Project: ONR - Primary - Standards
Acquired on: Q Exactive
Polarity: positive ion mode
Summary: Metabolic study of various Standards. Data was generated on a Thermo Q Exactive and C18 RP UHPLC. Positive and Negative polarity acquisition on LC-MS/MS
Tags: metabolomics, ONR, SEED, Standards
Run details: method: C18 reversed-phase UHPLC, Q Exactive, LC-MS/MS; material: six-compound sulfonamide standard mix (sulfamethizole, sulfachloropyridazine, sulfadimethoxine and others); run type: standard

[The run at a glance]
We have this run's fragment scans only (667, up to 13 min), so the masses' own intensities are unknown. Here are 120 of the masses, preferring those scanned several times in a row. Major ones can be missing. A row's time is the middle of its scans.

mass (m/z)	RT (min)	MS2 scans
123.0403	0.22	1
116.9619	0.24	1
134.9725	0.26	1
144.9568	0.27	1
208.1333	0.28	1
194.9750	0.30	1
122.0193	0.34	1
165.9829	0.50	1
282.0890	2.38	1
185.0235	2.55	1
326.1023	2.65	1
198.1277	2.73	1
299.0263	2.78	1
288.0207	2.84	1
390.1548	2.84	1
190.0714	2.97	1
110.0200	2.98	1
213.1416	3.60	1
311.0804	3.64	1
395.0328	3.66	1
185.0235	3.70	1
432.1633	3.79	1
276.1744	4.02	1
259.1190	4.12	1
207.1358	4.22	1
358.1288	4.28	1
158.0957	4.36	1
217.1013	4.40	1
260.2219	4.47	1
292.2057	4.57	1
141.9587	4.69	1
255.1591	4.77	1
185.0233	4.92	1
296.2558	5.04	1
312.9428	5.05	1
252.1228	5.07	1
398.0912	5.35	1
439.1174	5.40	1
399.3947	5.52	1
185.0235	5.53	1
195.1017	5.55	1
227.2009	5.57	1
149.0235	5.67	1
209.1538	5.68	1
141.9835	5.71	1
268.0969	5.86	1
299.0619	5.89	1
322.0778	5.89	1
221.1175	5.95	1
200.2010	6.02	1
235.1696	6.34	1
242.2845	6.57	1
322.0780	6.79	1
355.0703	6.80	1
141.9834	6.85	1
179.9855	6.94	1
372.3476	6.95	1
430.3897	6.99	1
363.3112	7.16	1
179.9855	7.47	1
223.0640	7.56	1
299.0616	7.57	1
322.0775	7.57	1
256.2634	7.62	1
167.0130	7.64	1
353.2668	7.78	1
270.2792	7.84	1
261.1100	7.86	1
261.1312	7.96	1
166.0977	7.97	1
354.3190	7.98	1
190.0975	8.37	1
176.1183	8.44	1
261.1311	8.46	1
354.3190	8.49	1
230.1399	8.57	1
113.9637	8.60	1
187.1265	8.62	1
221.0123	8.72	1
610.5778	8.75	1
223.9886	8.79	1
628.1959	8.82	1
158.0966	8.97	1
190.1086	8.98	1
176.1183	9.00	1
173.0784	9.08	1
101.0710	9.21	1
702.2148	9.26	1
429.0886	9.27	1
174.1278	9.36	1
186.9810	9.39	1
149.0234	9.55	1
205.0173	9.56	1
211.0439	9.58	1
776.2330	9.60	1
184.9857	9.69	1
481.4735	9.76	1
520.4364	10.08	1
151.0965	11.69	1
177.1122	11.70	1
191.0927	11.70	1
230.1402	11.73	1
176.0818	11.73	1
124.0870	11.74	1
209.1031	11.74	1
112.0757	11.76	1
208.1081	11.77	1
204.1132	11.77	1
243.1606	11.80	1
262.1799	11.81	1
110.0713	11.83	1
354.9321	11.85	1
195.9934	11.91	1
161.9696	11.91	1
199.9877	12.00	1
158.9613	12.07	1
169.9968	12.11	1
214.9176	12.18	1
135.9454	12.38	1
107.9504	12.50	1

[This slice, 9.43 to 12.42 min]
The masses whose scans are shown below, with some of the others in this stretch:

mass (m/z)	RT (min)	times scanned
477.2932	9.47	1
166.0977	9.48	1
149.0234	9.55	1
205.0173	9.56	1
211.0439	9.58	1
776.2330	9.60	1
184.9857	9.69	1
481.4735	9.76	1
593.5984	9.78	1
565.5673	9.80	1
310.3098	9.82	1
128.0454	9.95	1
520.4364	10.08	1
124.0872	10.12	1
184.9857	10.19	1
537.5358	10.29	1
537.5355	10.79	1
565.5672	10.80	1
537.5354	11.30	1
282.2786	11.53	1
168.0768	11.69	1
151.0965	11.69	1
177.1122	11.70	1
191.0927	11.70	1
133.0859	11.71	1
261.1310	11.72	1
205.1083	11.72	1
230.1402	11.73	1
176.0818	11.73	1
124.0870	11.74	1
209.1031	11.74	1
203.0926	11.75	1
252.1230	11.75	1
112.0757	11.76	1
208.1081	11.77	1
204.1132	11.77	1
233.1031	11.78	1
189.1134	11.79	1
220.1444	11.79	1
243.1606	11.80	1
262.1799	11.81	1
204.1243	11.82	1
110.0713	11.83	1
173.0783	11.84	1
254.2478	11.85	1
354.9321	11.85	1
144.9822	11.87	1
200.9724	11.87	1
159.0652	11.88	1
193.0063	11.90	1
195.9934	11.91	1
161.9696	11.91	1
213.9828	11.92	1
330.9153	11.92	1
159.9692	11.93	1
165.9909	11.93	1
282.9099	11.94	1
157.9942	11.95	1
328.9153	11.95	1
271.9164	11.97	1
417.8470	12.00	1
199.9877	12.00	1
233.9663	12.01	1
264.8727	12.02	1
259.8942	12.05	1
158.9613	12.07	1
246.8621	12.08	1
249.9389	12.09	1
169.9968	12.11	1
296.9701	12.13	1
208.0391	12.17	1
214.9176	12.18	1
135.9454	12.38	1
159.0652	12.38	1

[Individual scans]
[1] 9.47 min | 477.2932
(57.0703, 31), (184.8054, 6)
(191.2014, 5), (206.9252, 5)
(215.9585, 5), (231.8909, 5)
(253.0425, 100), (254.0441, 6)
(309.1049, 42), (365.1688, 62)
Best ion formula, uncertain: C28H43FO3P+. (p = 0.62).
Possible structures for C28H42FO3P [M+H]+ (probability): 49% CC(C)(C)c1ccc(OP(=O)(F)Oc2ccc(C(C)(C)C)cc2C(C)(C)C)c(C(C)(C)C)c1 | 51% not listed
Annotated peaks: 57.0703 C4H9+ | 309.1049 C16H19FO3P+ | 365.1688 C20H27FO3P+

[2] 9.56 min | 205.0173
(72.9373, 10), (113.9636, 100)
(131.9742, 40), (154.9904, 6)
Likely inorganic or metal-containing ion. (p = 0.80)

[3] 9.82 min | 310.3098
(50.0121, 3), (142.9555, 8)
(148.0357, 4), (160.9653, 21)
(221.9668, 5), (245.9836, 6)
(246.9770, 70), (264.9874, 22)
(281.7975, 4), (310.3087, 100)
Composition C20H40NO+; not identified further. Possibly formed in the source.

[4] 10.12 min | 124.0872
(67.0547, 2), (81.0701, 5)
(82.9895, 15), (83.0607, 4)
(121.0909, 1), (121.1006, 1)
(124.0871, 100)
Composition C6H10N3+; not identified further.

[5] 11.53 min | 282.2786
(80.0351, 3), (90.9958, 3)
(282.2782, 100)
Best ion formula, uncertain: C18H36NO+. A better scan would help confirm this.

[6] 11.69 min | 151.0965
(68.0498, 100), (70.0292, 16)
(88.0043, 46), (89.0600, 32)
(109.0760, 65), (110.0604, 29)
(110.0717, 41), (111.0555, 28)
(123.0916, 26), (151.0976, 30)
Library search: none. Formula: undetermined.

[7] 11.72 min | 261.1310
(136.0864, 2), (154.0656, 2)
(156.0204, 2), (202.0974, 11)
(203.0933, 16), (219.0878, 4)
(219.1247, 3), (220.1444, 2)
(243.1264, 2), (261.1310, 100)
Composition C10H22NaO6+; not identified further. Another ion of the same compound would help confirm this.

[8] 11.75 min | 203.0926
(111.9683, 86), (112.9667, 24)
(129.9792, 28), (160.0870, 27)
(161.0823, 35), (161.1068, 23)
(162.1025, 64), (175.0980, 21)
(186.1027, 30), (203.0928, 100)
Best ion formula, uncertain: C10H11N4O+. The call may need more than this one scan.

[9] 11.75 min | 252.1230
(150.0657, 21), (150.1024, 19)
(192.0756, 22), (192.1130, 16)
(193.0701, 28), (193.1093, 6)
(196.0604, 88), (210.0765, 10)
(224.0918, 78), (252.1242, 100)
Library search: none. Formula: undetermined. Neutral losses: C2H4 to 224.0918, C3H6 to 210.0765, C4H8 to 196.0604.

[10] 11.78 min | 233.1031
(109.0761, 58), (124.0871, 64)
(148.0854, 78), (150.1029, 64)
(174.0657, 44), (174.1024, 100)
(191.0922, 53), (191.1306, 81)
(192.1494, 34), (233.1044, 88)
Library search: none. Formula: undetermined. Neutral losses: C2H2O to 191.0922.

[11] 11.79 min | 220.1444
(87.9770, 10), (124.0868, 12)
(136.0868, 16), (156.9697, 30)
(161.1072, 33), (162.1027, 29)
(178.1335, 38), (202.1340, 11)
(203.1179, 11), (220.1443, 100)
Best ion formula, uncertain: C12H18N3O+. Another ion of the same compound would help confirm this. (p = 0.79).
Annotated peaks: 124.0868 C6H10N3+ | 136.0868 C7H10N3+ | 161.1072 C10H13N2+ | 162.1027 C9H12N3+ | 178.1335 C10H16N3+ | 202.1340 C12H16N3+ | 203.1179 C12H15N2O+ | 220.1443 precursor

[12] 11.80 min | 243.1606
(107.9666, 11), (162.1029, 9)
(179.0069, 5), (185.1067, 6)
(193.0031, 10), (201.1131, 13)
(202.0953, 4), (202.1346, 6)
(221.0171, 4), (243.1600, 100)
Best ion formula, uncertain: C14H19N4+. (p = 0.63).
Annotated peaks: 162.1029 C9H12N3+ | 185.1067 C12H13N2+ | 201.1131 C11H13N4+ | 202.1346 C12H16N3+ | 243.1600 precursor

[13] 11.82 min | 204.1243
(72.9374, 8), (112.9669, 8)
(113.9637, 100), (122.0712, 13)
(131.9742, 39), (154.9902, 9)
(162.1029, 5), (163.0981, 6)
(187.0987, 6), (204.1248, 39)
Best ion formula, uncertain: C10H14N5+. Another ion of the same compound would help confirm this. Some main peaks are unassigned, so the spectrum may be mixed.

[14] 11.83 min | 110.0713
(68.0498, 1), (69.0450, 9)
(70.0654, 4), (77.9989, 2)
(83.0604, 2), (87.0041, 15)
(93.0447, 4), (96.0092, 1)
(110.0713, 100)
Best ion formula, uncertain: C5H8N3+. (p = 0.76).
Annotated peaks: 68.0498 C4H6N+ | 69.0450 C3H5N2+ | 70.0654 C4H8N+ | 83.0604 C4H7N2+ | 93.0447 C5H5N2+ | 110.0713 precursor

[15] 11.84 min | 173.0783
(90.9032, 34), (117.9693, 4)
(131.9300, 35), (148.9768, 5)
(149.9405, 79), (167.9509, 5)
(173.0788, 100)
Likely inorganic or metal-containing ion. (p = 0.80)

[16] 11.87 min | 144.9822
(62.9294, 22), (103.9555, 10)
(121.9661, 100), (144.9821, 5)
Likely inorganic or metal-containing ion. (p = 0.80)

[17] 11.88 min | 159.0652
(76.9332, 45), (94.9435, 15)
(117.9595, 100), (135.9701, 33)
Likely inorganic or metal-containing ion. (p = 0.80)

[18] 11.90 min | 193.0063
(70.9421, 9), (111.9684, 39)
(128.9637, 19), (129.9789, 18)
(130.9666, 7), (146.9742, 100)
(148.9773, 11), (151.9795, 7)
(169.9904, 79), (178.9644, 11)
Likely inorganic or metal-containing ion. (p = 0.80)

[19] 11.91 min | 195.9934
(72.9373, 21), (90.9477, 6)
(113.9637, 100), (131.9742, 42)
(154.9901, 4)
Likely inorganic or metal-containing ion. (p = 0.80)

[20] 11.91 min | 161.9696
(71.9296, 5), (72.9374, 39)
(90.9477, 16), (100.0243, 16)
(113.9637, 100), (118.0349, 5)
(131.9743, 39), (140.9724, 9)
Likely inorganic or metal-containing ion. (p = 0.80)

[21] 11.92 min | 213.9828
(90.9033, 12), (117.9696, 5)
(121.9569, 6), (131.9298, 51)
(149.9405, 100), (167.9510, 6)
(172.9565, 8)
Likely inorganic or metal-containing ion. (p = 0.80)

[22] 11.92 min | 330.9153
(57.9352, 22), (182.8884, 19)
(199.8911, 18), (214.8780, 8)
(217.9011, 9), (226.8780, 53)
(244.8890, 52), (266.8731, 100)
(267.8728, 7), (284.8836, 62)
Likely inorganic or metal-containing ion. (p = 0.80)

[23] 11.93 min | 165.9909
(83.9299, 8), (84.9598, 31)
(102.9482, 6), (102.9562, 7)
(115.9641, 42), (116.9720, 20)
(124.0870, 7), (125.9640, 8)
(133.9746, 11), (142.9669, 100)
Likely inorganic or metal-containing ion. (p = 0.80)

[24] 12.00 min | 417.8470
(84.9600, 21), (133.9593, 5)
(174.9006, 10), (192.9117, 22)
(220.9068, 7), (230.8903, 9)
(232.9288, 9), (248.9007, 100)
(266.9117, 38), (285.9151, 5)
Likely inorganic or metal-containing ion. (p = 0.80)

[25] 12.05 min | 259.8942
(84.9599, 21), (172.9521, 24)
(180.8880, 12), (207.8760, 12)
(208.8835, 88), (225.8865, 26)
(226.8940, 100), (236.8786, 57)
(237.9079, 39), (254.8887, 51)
Likely inorganic or metal-containing ion. (p = 0.80)

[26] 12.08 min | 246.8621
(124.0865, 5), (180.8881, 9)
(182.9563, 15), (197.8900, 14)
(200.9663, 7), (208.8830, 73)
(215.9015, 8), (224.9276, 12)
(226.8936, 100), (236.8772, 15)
Likely inorganic or metal-containing ion. (p = 0.80)

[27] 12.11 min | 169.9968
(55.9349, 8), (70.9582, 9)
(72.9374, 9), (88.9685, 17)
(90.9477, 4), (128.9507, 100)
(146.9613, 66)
Likely inorganic or metal-containing ion. (p = 0.80)

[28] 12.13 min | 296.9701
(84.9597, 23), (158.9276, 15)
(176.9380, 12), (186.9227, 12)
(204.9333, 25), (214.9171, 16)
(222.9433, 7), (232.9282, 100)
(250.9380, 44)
Likely inorganic or metal-containing ion. (p = 0.80)

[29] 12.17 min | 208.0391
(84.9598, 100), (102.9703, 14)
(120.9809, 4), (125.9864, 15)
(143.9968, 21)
Reads as calcium adduct ion (CaC7H10N3O2+). (p = 0.80)

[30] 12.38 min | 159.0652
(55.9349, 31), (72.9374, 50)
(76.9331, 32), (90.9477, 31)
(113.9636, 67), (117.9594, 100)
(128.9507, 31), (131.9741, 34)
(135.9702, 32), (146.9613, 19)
Best ion formula, uncertain: C7H11O4+. The call may need more than this one scan. Some main peaks are unassigned, so the spectrum may be mixed.

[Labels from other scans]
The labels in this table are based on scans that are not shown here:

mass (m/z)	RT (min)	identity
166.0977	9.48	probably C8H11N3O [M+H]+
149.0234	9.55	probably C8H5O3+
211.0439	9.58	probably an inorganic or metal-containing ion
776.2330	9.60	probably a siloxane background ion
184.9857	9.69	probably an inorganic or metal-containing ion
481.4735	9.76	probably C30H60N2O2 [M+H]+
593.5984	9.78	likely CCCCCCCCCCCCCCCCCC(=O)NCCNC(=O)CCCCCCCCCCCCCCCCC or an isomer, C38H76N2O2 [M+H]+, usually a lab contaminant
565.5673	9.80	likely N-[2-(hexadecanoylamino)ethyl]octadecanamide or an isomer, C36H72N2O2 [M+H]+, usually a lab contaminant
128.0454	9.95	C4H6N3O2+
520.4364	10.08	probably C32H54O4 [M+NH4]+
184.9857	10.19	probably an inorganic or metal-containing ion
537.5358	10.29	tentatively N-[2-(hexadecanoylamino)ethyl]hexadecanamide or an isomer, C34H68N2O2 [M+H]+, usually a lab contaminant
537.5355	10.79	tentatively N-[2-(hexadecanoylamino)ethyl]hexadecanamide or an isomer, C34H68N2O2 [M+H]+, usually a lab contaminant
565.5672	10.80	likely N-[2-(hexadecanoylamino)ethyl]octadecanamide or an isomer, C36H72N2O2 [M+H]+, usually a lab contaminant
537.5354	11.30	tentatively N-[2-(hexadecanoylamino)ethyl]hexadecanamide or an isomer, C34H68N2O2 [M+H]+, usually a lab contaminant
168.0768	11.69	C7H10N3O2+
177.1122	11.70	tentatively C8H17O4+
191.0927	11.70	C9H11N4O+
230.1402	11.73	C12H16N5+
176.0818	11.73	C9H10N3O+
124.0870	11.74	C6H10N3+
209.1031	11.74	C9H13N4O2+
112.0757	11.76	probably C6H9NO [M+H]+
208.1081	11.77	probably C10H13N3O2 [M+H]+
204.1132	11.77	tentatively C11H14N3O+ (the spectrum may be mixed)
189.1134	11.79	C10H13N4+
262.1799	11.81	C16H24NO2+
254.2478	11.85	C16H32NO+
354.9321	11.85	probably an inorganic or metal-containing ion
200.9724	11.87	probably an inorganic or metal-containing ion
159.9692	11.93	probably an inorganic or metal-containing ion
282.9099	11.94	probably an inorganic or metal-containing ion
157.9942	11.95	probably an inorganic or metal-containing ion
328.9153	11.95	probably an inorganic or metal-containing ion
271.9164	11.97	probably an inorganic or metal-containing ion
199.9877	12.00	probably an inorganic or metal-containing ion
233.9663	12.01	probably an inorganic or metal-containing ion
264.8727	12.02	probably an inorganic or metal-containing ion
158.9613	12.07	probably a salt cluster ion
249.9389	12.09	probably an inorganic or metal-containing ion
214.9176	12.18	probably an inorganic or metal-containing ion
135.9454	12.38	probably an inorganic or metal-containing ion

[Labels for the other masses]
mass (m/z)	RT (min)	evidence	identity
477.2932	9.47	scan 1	tentatively C28H43FO3P+
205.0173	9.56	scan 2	probably an inorganic or metal-containing ion
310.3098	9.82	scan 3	probably C20H40NO+
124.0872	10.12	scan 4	probably C6H10N3+
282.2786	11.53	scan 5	tentatively C18H36NO+
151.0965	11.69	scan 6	no label
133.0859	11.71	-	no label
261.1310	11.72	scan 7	probably C10H22NaO6+
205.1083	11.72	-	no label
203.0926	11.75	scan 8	tentatively C10H11N4O+
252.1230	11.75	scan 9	no label
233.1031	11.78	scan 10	no label
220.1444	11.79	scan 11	tentatively C12H18N3O+
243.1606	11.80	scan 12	tentatively C14H19N4+
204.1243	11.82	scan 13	tentatively C10H14N5+ (the spectrum may be mixed)
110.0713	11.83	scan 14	tentatively C5H8N3+
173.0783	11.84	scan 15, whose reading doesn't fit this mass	no label
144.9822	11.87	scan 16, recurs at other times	probably an inorganic or metal-containing ion (perhaps background, or a peak's tail)
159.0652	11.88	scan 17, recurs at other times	probably an inorganic or metal-containing ion (perhaps background, or a peak's tail)
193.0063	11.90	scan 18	probably an inorganic or metal-containing ion
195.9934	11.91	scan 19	probably an inorganic or metal-containing ion
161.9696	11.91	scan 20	probably an inorganic or metal-containing ion
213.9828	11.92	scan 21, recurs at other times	probably an inorganic or metal-containing ion (perhaps background, or a peak's tail)
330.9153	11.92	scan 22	probably an inorganic or metal-containing ion
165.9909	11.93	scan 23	probably an inorganic or metal-containing ion
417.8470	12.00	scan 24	probably an inorganic or metal-containing ion
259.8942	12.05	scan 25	probably an inorganic or metal-containing ion
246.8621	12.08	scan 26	probably an inorganic or metal-containing ion
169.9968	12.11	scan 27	probably an inorganic or metal-containing ion
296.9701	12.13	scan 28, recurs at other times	probably an inorganic or metal-containing ion (perhaps background, or a peak's tail)
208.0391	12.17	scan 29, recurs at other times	probably a calcium adduct ion (perhaps background, or a peak's tail)
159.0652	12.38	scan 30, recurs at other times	tentatively C7H11O4+ (the spectrum may be mixed) (perhaps background, or a peak's tail)